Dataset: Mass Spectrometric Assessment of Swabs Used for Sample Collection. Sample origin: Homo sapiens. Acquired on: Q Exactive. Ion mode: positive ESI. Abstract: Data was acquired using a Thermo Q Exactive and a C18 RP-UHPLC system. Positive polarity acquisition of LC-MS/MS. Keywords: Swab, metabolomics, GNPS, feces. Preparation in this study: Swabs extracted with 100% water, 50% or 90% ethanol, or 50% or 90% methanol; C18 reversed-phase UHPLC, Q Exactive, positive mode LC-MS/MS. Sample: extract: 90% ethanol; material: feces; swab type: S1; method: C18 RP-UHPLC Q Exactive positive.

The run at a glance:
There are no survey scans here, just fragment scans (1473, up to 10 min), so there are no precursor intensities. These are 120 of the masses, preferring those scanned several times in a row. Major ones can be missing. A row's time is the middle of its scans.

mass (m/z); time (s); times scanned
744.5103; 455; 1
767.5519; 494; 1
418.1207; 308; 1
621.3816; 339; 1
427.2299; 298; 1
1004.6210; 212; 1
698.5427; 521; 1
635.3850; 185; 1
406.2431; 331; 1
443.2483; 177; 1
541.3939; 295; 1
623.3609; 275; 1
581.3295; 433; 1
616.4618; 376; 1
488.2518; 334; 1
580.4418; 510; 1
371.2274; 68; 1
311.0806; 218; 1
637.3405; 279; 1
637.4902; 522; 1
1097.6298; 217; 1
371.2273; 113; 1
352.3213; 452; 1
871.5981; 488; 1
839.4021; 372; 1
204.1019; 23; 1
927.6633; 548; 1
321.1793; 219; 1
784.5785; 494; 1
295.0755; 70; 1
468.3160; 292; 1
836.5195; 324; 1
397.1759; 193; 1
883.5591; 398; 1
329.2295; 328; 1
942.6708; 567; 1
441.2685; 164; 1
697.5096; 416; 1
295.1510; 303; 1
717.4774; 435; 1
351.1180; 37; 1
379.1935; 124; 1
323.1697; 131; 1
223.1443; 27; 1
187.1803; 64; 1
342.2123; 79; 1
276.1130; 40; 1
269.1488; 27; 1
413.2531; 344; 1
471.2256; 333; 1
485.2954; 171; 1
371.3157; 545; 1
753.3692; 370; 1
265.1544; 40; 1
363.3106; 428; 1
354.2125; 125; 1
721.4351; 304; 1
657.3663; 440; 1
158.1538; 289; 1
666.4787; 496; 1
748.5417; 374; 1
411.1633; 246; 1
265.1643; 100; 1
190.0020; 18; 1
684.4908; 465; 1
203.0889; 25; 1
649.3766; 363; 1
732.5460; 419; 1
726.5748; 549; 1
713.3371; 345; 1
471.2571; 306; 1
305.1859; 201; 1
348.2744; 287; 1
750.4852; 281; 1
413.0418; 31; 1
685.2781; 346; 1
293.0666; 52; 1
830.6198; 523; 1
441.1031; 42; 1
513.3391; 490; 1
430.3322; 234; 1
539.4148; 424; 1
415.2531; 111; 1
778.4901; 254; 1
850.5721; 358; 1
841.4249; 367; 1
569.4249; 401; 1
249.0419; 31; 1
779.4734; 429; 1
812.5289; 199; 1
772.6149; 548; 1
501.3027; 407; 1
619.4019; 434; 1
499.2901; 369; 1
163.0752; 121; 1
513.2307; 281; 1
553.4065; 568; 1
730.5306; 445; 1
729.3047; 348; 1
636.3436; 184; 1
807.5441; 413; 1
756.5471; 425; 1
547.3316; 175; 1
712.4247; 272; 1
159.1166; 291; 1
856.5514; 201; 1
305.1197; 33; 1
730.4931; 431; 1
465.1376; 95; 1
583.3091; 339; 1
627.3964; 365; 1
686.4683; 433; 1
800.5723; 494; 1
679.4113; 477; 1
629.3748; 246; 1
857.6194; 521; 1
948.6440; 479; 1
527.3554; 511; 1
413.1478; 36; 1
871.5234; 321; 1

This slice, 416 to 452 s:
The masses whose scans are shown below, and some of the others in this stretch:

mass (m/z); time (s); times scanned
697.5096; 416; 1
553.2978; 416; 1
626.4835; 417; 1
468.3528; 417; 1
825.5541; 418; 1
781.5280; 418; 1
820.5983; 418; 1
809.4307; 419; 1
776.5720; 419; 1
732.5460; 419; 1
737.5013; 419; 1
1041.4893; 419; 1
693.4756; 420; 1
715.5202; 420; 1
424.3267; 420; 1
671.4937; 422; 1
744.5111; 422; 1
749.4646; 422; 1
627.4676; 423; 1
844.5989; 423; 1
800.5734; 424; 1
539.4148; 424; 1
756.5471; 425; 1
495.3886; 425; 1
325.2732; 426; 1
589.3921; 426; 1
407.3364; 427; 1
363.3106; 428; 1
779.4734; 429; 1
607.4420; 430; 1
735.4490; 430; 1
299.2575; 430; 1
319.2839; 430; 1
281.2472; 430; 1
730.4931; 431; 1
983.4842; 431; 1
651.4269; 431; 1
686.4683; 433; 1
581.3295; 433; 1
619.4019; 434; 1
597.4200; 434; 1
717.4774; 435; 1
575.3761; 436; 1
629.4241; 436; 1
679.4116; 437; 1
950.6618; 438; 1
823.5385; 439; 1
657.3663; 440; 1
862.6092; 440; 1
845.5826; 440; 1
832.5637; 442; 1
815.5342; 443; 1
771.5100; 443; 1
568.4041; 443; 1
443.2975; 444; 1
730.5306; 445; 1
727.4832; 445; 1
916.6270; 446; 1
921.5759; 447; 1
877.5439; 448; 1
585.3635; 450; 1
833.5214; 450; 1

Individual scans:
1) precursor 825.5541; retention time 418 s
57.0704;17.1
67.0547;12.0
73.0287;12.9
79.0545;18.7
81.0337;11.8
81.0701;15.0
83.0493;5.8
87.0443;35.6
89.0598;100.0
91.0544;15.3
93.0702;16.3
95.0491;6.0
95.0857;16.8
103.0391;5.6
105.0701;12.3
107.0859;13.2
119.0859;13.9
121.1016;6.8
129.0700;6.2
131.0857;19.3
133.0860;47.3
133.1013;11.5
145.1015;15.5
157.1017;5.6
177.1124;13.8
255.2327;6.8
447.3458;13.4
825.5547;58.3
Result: C40H82NaO15+; most likely C40H82O15 as [M+Na]+. No structure assigned. Another ion of the same compound would help confirm this.
Assigned peaks:
  57.0704 C4H9+
  67.0547 C5H7+
  73.0287 C3H5O2+
  79.0545 C6H7+
  81.0337 C5H5O+
  81.0701 C6H9+
  83.0493 C5H7O+
  87.0443 C4H7O2+
  89.0598 C4H9O2+
  91.0544 C7H7+
  93.0702 C7H9+
  95.0491 C6H7O+
  95.0857 C7H11+
  103.0391 C4H7O3+
  105.0701 C8H9+
  107.0859 C8H11+
  119.0859 C9H11+
  121.1016 C9H13+
  129.0700 C10H9+
  131.0857 C10H11+
  145.1015 C11H13+
  157.1017 C12H13+
  255.2327 C16H31O2+
  825.5547 C40H82NaO15+ precursor

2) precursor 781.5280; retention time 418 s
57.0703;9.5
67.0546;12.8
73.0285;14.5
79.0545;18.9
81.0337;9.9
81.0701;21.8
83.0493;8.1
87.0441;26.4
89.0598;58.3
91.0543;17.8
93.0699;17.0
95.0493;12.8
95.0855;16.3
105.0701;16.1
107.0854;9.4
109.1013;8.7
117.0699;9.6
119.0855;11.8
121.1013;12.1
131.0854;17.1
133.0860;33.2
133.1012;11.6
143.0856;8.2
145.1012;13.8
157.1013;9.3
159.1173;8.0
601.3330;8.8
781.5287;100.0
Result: C38H78NaO14+; most likely C38H78O14 as [M+Na]+. No structure assigned. Another ion of the same compound would help confirm this.
Assigned peaks:
  57.0703 C4H9+
  67.0546 C5H7+
  73.0285 C3H5O2+
  79.0545 C6H7+
  81.0337 C5H5O+
  81.0701 C6H9+
  83.0493 C5H7O+
  87.0441 C4H7O2+
  89.0598 C4H9O2+
  91.0543 C7H7+
  93.0699 C7H9+
  95.0493 C6H7O+
  95.0855 C7H11+
  105.0701 C8H9+
  107.0854 C8H11+
  109.1013 C8H13+
  117.0699 C9H9+
  119.0855 C9H11+
  121.1013 C9H13+
  131.0854 C10H11+
  143.0856 C11H11+
  145.1012 C11H13+
  157.1013 C12H13+
  159.1173 C12H15+
  781.5287 C38H78NaO14+ precursor

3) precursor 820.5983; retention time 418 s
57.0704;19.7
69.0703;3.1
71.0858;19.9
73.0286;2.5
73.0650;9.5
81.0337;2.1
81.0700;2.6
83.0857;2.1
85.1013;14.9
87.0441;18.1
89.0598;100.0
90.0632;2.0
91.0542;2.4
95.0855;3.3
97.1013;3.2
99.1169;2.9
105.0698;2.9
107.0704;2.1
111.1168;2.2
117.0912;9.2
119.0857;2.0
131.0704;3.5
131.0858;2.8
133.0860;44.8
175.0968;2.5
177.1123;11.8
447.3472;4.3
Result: Comes out with scan 1, and together they fit one molecule, C40H82O15, as [M+Na]+ there and [M+NH4]+ here. The ion is then C40H86NO15+.
Possible structures for C40H82O15 [M+NH4]+ (probability):
  CCCCCCCCCCCCOCCOCCOCCOCCOCCOCCOCCOCCOCCOCCOCCOCCOCCOCCO 0.42
  none of these 0.58
Assigned peaks:
  57.0704 C4H9+
  71.0858 C5H11+
  73.0650 C4H9O+
  85.1013 C6H13+
  87.0441 C4H7O2+
  89.0598 C4H9O2+
  117.0912 C6H13O2+
  447.3472 C28H47O4+

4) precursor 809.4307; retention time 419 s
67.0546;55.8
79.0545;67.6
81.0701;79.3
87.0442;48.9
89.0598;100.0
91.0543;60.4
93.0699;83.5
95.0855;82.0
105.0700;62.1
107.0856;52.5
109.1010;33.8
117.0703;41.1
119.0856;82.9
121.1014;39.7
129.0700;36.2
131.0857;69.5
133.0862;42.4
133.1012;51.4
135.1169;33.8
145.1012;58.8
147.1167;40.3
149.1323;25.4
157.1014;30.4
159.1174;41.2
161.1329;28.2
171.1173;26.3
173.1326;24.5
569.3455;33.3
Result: By mass alone: 173.1326 C13H17+, 171.1173 C13H15+, 161.1329 C12H17+, 159.1174 C12H15+, 157.1014 C12H13+, 149.1323 C11H17+, 147.1167 C11H15+, 145.1012 C11H13+, 135.1169 C10H15+, 131.0857 C10H11+, 129.0700 C10H9+, 121.1014 C9H13+, 119.0856 C9H11+, 117.0703 C9H9+, 109.1010 C8H13+, 107.0856 C8H11+, 105.0700 C8H9+, 95.0855 C7H11+, 93.0699 C7H9+, 91.0543 C7H7+, 89.0598 C4H9O2+, 87.0442 C4H7O2+, 81.0701 C6H9+, 79.0545 C6H7+, 67.0546 C5H7+. No confident formula. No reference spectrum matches. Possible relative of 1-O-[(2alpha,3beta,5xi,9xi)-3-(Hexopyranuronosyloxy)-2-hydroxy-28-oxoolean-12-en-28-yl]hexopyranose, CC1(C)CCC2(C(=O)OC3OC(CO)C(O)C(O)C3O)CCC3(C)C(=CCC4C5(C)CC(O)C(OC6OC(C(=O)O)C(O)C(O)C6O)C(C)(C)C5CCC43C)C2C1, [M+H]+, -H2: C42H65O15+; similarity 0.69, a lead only.

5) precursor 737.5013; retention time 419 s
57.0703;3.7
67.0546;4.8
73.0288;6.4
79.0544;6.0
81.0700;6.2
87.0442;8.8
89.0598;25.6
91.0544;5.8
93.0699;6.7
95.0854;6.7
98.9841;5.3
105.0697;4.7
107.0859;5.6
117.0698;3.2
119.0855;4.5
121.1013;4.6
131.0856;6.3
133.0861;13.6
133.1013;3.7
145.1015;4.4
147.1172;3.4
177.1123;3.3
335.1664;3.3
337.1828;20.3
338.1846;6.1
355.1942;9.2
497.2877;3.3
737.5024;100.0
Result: C36H74NaO13+; most likely C36H74O13 as [M+Na]+. No structure assigned. Another ion of the same compound would help confirm this.
Assigned peaks:
  57.0703 C4H9+
  67.0546 C5H7+
  73.0288 C3H5O2+
  79.0544 C6H7+
  81.0700 C6H9+
  87.0442 C4H7O2+
  89.0598 C4H9O2+
  91.0544 C7H7+
  93.0699 C7H9+
  95.0854 C7H11+
  105.0697 C8H9+
  107.0859 C8H11+
  117.0698 C9H9+
  119.0855 C9H11+
  121.1013 C9H13+
  131.0856 C10H11+
  145.1015 C11H13+
  147.1172 C11H15+
  737.5024 C36H74NaO13+ precursor

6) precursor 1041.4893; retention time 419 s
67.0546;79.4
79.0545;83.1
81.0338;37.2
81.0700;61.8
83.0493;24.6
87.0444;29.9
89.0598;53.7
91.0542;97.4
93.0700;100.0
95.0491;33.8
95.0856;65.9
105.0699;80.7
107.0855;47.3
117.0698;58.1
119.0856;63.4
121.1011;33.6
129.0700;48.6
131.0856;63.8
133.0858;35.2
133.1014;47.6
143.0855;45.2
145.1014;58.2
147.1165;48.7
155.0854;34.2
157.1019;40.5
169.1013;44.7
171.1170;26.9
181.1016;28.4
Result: By mass alone: 171.1170 C13H15+, 169.1013 C13H13+, 155.0854 C12H11+, 147.1165 C11H15+, 145.1014 C11H13+, 143.0855 C11H11+, 131.0856 C10H11+, 129.0700 C10H9+, 121.1011 C9H13+, 119.0856 C9H11+, 117.0698 C9H9+, 107.0855 C8H11+, 105.0699 C8H9+, 95.0856 C7H11+, 95.0491 C6H7O+, 93.0700 C7H9+, 91.0542 C7H7+, 89.0598 C4H9O2+, 87.0444 C4H7O2+, 83.0493 C5H7O+, 81.0700 C6H9+, 81.0338 C5H5O+, 79.0545 C6H7+, 67.0546 C5H7+. No confident formula. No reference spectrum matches.

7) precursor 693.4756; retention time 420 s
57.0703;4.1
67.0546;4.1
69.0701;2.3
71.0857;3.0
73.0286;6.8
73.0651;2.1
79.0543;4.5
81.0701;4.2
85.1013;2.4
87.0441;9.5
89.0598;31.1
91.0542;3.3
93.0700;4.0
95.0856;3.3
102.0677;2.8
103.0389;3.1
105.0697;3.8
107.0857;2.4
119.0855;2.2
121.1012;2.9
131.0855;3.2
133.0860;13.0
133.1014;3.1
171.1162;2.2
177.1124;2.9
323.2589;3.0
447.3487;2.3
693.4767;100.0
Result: C34H70NaO12+; most likely C34H70O12 as [M+Na]+. No structure assigned. Another ion of the same compound would help confirm this.
Assigned peaks:
  57.0703 C4H9+
  67.0546 C5H7+
  69.0701 C5H9+
  71.0857 C5H11+
  73.0286 C3H5O2+
  73.0651 C4H9O+
  79.0543 C6H7+
  81.0701 C6H9+
  85.1013 C6H13+
  87.0441 C4H7O2+
  89.0598 C4H9O2+
  91.0542 C7H7+
  93.0700 C7H9+
  95.0856 C7H11+
  103.0389 C4H7O3+
  105.0697 C8H9+
  107.0857 C8H11+
  119.0855 C9H11+
  121.1012 C9H13+
  131.0855 C10H11+
  171.1162 C13H15+
  323.2589 C20H35O3+
  693.4767 C34H70NaO12+ precursor

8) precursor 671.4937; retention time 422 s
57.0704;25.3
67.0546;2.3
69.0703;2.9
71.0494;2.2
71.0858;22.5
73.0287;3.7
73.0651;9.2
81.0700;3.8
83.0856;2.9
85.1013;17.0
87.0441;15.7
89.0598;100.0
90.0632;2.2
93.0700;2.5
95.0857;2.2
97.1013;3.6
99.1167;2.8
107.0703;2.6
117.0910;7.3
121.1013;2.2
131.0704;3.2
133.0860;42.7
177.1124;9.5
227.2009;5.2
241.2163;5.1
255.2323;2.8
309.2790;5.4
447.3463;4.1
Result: Elutes with scan 7, and the two masses fit one molecule, C34H70O12, as [M+Na]+ there and [M+H]+ here. [M+H]+ of C34H70O12; a weak lead is CCCCCCCCCCCCOCCOCCOCCOCCOCCOCCOCCOCCOCCOCCOCCO or something close to it. Likely class: Organooxygen compounds.
Assigned peaks:
  57.0704 C4H9+
  71.0858 C5H11+
  73.0651 C4H9O+
  85.1013 C6H13+
  87.0441 C4H7O2+
  89.0598 C4H9O2+
  117.0910 C6H13O2+
  227.2009 C14H27O2+
  241.2163 C15H29O2+
  309.2790 C20H37O2+

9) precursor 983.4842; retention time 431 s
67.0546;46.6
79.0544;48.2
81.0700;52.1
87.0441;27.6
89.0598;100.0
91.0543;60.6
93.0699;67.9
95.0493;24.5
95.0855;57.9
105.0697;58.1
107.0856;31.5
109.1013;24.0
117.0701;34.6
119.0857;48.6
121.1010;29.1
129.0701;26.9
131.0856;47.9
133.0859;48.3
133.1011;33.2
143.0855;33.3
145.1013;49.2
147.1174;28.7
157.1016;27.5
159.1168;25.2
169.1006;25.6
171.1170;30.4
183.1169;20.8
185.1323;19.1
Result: By mass alone: 171.1170 C13H15+, 159.1168 C12H15+, 157.1016 C12H13+, 147.1174 C11H15+, 145.1013 C11H13+, 143.0855 C11H11+, 131.0856 C10H11+, 129.0701 C10H9+, 121.1010 C9H13+, 119.0857 C9H11+, 117.0701 C9H9+, 109.1013 C8H13+, 107.0856 C8H11+, 105.0697 C8H9+, 95.0855 C7H11+, 95.0493 C6H7O+, 93.0699 C7H9+, 91.0543 C7H7+, 89.0598 C4H9O2+, 87.0441 C4H7O2+, 81.0700 C6H9+, 79.0544 C6H7+, 67.0546 C5H7+. No confident formula. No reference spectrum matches.

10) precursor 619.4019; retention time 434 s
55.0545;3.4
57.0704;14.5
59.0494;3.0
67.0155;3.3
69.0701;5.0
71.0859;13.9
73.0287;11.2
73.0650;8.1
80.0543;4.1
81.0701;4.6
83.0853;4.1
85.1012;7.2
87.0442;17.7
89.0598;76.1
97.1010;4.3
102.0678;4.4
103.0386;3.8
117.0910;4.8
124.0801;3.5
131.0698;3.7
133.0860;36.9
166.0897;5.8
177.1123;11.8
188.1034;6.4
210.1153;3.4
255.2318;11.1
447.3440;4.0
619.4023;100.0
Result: Tentative composition C30H60NaO11+. Another ion of the same compound would help confirm this.
Assigned peaks:
  55.0545 C4H7+
  57.0704 C4H9+
  67.0155 C2H4NaO+
  69.0701 C5H9+
  71.0859 C5H11+
  73.0287 C3H5O2+
  73.0650 C4H9O+
  81.0701 C6H9+
  83.0853 C6H11+
  85.1012 C6H13+
  87.0442 C4H7O2+
  89.0598 C4H9O2+
  97.1010 C7H13+
  103.0386 C4H7O3+
  117.0910 C6H13O2+
  131.0698 C6H11O3+
  255.2318 C16H31O2+
  619.4023 C30H60NaO11+ precursor

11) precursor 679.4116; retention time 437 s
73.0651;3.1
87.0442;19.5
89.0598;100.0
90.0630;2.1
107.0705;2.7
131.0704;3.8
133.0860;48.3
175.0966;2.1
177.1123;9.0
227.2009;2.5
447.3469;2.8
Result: The ion is C30H63O16+. Likely class: Organooxygen compounds.
Assigned peaks:
  87.0442 C4H7O2+
  89.0598 C4H9O2+

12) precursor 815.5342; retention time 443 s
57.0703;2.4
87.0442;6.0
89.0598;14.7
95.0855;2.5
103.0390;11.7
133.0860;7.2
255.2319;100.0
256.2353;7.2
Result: Tentative composition C40H79O16+.
Assigned peaks:
  87.0442 C4H7O2+
  89.0598 C4H9O2+
  103.0390 C4H7O3+
  255.2319 C16H31O2+

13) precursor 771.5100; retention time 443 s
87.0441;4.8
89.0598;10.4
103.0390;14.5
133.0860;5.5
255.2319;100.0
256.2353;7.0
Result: Tentative composition C38H75O15+.
Possible structures for C38H74O15 [M+H]+ (probability):
  CCCCCCCCCCCCCC(=O)OCCOCCOCCOCCOCCOCCOCCOCCOCCOCCOCCOCC(=O)O (in silico) 0.19
  none of these 0.81
Assigned peaks:
  87.0441 C4H7O2+
  89.0598 C4H9O2+
  103.0390 C4H7O3+
  255.2319 C16H31O2+

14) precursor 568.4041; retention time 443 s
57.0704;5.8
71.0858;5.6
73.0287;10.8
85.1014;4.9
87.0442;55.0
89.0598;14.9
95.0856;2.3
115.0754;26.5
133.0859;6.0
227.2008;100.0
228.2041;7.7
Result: [M+NH4]+ of C28H54O10; a weak lead is CCCCCCCCCCCC(=O)OCCOCCOCCOCCOCCOCCOCCC(=O)OC or something close to it. Likely class: Fatty Acyls.
Possible structures for C28H54O10 [M+NH4]+ (probability):
  CCCCCCCCCCCC(=O)OCCOCCOCCOCCOCCOCCOCCC(=O)OC 0.41
  CCCCCCCCCCCC(=O)OCCOCCOCCOCCOCCOCCOCCOC(C)=O 0.26
  none of these 0.33
Assigned peaks:
  57.0704 C4H9+
  71.0858 C5H11+
  73.0287 C3H5O2+
  85.1014 C6H13+
  87.0442 C4H7O2+
  89.0598 C4H9O2+
  115.0754 C6H11O2+
  227.2008 C14H27O2+

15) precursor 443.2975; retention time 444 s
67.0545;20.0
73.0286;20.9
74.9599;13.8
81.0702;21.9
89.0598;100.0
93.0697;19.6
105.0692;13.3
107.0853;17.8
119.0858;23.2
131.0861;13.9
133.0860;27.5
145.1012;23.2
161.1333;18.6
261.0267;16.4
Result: C22H44NaO7+; most likely C22H44O7 as [M+Na]+. No structure assigned. Another ion of the same compound would help confirm this.
Assigned peaks:
  67.0545 C5H7+
  73.0286 C3H5O2+
  81.0702 C6H9+
  89.0598 C4H9O2+
  93.0697 C7H9+
  105.0692 C8H9+
  107.0853 C8H11+
  119.0858 C9H11+
  131.0861 C10H11+
  145.1012 C11H13+
  161.1333 C12H17+

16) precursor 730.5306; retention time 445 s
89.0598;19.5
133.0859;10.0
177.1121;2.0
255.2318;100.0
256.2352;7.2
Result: Likely CCCCCCCCCCCCCC(=O)OCCOCCOCCOCCOCCOCCOCCOCCOCCOCCOCCO or a close isomer (C36H72O13, [M+NH4]+).
Assigned peaks:
  89.0598 C4H9O2+
  255.2318 C16H31O2+

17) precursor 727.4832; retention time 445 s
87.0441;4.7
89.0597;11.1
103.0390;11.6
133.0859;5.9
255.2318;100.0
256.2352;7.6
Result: Tentative composition C36H71O14+.
Assigned peaks:
  87.0441 C4H7O2+
  89.0597 C4H9O2+
  103.0390 C4H7O3+
  255.2318 C16H31O2+

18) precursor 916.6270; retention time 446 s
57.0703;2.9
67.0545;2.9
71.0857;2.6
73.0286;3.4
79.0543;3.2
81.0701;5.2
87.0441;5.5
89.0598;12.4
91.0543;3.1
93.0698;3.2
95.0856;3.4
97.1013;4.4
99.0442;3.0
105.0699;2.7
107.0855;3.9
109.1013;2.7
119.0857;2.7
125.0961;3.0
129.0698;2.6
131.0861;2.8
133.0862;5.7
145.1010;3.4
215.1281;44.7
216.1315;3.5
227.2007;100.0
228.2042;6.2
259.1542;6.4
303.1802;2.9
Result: By mass alone: 89.0598 C4H9O2+, 87.0441 C4H7O2+, 81.0701 C6H9+. No confident formula. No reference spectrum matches.

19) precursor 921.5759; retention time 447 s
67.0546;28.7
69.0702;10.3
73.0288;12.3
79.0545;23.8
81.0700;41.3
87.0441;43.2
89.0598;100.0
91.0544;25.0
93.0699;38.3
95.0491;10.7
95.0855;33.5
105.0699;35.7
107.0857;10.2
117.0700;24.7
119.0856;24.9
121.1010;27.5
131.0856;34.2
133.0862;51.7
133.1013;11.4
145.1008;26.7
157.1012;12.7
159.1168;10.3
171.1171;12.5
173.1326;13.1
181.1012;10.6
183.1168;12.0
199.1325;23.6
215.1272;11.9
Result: C45H86NaO17+; most likely C45H86O17 as [M+Na]+. No structure assigned. Another ion of the same compound would help confirm this.
Assigned peaks:
  67.0546 C5H7+
  69.0702 C5H9+
  73.0288 C3H5O2+
  79.0545 C6H7+
  81.0700 C6H9+
  87.0441 C4H7O2+
  89.0598 C4H9O2+
  91.0544 C7H7+
  93.0699 C7H9+
  95.0491 C6H7O+
  95.0855 C7H11+
  105.0699 C8H9+
  107.0857 C8H11+
  117.0700 C9H9+
  119.0856 C9H11+
  121.1010 C9H13+
  131.0856 C10H11+
  145.1008 C11H13+
  157.1012 C12H13+
  159.1168 C12H15+
  171.1171 C13H15+
  173.1326 C13H17+
  181.1012 C14H13+
  183.1168 C14H15+
  199.1325 C11H19O3+
  215.1272 C11H19O4+

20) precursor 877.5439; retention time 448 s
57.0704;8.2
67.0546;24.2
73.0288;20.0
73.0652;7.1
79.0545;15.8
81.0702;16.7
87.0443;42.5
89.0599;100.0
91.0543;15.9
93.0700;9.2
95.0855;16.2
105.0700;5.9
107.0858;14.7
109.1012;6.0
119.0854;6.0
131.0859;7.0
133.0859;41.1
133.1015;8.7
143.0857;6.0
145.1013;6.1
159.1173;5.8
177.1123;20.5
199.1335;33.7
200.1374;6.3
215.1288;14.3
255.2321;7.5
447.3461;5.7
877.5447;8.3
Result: By mass alone: 159.1173 C12H15+, 145.1013 C11H13+, 143.0857 C11H11+, 131.0859 C10H11+, 119.0854 C9H11+, 109.1012 C8H13+, 107.0858 C8H11+, 105.0700 C8H9+, 95.0855 C7H11+, 93.0700 C7H9+, 91.0543 C7H7+, 89.0599 C4H9O2+, 87.0443 C4H7O2+, 81.0702 C6H9+, 79.0545 C6H7+, 73.0652 C4H9O+, 73.0288 C3H5O2+, 67.0546 C5H7+, 57.0704 C4H9+. No confident formula. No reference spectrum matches.

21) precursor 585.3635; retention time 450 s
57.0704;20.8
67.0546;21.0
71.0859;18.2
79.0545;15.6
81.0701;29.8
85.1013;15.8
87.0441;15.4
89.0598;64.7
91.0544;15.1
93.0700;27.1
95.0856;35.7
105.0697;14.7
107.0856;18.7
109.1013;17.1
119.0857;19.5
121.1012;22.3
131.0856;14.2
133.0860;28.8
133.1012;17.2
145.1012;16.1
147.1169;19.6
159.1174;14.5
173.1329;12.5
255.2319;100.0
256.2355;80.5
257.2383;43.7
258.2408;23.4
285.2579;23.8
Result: By mass alone: 173.1329 C13H17+, 159.1174 C12H15+, 147.1169 C11H15+, 145.1012 C11H13+, 131.0856 C10H11+, 121.1012 C9H13+, 119.0857 C9H11+, 109.1013 C8H13+, 107.0856 C8H11+, 105.0697 C8H9+, 95.0856 C7H11+, 93.0700 C7H9+, 91.0544 C7H7+, 89.0598 C4H9O2+, 87.0441 C4H7O2+, 85.1013 C6H13+, 81.0701 C6H9+, 79.0545 C6H7+, 71.0859 C5H11+, 67.0546 C5H7+, 57.0704 C4H9+. No confident formula. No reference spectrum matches.

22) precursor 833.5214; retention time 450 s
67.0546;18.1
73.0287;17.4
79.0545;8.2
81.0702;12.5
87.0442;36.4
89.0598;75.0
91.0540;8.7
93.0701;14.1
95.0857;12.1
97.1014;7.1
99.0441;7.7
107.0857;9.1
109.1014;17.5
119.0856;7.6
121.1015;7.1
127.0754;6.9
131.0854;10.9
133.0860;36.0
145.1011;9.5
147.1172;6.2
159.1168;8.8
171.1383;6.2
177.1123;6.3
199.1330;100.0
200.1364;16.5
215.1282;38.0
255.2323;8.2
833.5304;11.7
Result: C41H78NaO15+; most likely C41H78O15 as [M+Na]+. No structure assigned. Another ion of the same compound would help confirm this.
Assigned peaks:
  67.0546 C5H7+
  73.0287 C3H5O2+
  79.0545 C6H7+
  81.0702 C6H9+
  87.0442 C4H7O2+
  89.0598 C4H9O2+
  91.0540 C7H7+
  93.0701 C7H9+
  95.0857 C7H11+
  97.1014 C7H13+
  99.0441 C5H7O2+
  107.0857 C8H11+
  109.1014 C8H13+
  119.0856 C9H11+
  121.1015 C9H13+
  127.0754 C7H11O2+
  131.0854 C10H11+
  145.1011 C11H13+
  147.1172 C11H15+
  159.1168 C12H15+
  171.1383 C10H19O2+
  199.1330 C11H19O3+
  215.1282 C11H19O4+
  255.2323 C16H31O2+
  833.5304 C41H78NaO15+ precursor

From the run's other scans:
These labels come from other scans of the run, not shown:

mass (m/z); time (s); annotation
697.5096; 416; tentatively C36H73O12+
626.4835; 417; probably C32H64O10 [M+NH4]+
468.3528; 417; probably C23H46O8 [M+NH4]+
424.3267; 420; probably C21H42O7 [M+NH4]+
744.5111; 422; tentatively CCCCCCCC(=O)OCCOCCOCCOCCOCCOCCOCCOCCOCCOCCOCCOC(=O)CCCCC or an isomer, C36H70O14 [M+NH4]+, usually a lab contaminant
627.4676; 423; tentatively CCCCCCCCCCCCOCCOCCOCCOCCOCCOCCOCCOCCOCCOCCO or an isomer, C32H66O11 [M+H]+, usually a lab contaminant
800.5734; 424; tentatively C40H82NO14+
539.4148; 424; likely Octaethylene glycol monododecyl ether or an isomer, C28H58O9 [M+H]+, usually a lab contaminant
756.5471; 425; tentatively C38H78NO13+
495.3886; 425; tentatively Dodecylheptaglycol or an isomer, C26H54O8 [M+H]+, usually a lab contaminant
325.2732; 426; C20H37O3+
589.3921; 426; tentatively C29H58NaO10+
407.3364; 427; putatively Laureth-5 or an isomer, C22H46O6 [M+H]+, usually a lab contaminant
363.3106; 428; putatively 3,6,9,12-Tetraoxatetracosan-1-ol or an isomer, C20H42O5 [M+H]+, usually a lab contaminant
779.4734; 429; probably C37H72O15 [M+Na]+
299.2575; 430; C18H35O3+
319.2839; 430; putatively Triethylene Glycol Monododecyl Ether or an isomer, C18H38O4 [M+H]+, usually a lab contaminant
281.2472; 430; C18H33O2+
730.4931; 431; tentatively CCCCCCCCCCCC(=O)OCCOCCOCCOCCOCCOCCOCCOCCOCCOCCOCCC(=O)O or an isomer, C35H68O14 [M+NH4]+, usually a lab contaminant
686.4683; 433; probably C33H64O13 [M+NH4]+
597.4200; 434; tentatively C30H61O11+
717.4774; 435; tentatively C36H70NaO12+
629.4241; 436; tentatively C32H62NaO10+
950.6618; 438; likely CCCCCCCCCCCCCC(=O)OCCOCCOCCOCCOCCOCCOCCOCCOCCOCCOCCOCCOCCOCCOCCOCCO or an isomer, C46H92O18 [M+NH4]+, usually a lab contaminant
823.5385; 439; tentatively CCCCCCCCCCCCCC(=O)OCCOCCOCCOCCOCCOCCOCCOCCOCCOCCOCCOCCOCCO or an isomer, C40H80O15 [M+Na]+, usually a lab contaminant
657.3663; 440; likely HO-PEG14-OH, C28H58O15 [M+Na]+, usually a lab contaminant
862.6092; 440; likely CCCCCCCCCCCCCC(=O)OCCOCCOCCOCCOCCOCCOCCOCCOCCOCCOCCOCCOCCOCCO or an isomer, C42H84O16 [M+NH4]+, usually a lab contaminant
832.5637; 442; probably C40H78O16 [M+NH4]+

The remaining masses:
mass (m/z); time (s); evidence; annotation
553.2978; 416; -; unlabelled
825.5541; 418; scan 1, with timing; probably [M+Na]+ of the molecule that gives 820.5983 (C40H82O15), in a PEG-type series, so probably a contaminant
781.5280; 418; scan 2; probably C38H78O14 [M+Na]+, in a PEG-type series, so probably a contaminant
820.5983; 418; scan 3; probably C40H82O15 [M+NH4]+, in a PEG-type series, so probably a contaminant
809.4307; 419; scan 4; unlabelled
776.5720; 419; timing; probably [M+NH4]+ of the molecule that gives 781.5280 (C38H78O14), in a PEG-type series, so probably a contaminant
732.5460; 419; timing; probably [M+NH4]+ of the molecule that gives 737.5013 (C36H74O13), in a PEG-type series, so probably a contaminant
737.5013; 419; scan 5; probably C36H74O13 [M+Na]+, in a PEG-type series, so probably a contaminant
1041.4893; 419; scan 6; unlabelled
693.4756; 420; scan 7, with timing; probably [M+Na]+ of the molecule that gives 671.4937 (C34H70O12), usually a lab contaminant
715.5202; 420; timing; probably [M+H]+ of the molecule that gives 737.5013 (C36H74O13), in a PEG-type series, so probably a contaminant
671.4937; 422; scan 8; tentatively CCCCCCCCCCCCOCCOCCOCCOCCOCCOCCOCCOCCOCCOCCOCCO or an isomer, C34H70O12 [M+H]+, usually a lab contaminant
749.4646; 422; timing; probably [M+Na]+ of the molecule that gives 744.5111 (C36H70O14), usually a lab contaminant
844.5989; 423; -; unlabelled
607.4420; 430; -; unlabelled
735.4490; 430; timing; probably [M+Na]+ of the molecule that gives 730.4931 (C35H68O14), usually a lab contaminant
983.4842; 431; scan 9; unlabelled
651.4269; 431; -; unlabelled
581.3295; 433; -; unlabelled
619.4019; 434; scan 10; tentatively C30H60NaO11+
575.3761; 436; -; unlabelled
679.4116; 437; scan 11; C30H63O16+
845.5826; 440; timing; probably [M+H]+ of the molecule that gives 862.6092 (C42H84O16), usually a lab contaminant
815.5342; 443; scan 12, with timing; probably [M+H]+ of the molecule that gives 832.5637 (C40H78O16)
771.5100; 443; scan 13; tentatively C38H75O15+
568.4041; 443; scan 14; tentatively CCCCCCCCCCCC(=O)OCCOCCOCCOCCOCCOCCOCCC(=O)OC or an isomer, C28H54O10 [M+NH4]+, usually a lab contaminant
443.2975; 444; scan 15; probably C22H44O7 [M+Na]+
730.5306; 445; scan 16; likely CCCCCCCCCCCCCC(=O)OCCOCCOCCOCCOCCOCCOCCOCCOCCOCCOCCO or an isomer, C36H72O13 [M+NH4]+, usually a lab contaminant
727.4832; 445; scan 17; tentatively C36H71O14+
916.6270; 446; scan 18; unlabelled
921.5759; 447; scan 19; probably C45H86O17 [M+Na]+
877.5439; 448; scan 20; unlabelled
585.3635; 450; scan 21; unlabelled
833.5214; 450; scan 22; probably C41H78O15 [M+Na]+

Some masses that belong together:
- At 418 s, 2 masses probably come from one molecule, C38H78O14, in a PEG-type series, so probably a contaminant: 781.5280 [M+Na]+ and 776.5720 [M+NH4]+.
- At 418 s, 2 masses probably come from one molecule, C40H82O15, in a PEG-type series, so probably a contaminant: 820.5983 [M+NH4]+ and 825.5541 [M+Na]+.
- At 419 s, 3 masses probably come from one molecule, C36H74O13, in a PEG-type series, so probably a contaminant: 737.5013 [M+Na]+, 715.5202 [M+H]+ and 732.5460 [M+NH4]+.
- At 422 s, 2 masses probably come from one molecule, tentatively CCCCCCCCCCCCOCCOCCOCCOCCOCCOCCOCCOCCOCCOCCOCCO or an isomer (C34H70O12), usually a lab contaminant: 671.4937 [M+H]+ and 693.4756 [M+Na]+.
- At 422 s, 2 masses probably come from one molecule, tentatively CCCCCCCC(=O)OCCOCCOCCOCCOCCOCCOCCOCCOCCOCCOCCOC(=O)CCCCC or an isomer (C36H70O14), usually a lab contaminant: 744.5111 [M+NH4]+ and 749.4646 [M+Na]+.
- At 431 s, 2 masses probably come from one molecule, tentatively CCCCCCCCCCCC(=O)OCCOCCOCCOCCOCCOCCOCCOCCOCCOCCOCCC(=O)O or an isomer (C35H68O14), usually a lab contaminant: 730.4931 [M+NH4]+ and 735.4490 [M+Na]+.
- At 440 s, 2 masses probably come from one molecule, likely CCCCCCCCCCCCCC(=O)OCCOCCOCCOCCOCCOCCOCCOCCOCCOCCOCCOCCOCCOCCO or an isomer (C42H84O16), usually a lab contaminant: 862.6092 [M+NH4]+ and 845.5826 [M+H]+.
- At 442 s, 2 masses probably come from one molecule, C40H78O16: 832.5637 [M+NH4]+ and 815.5342 [M+H]+.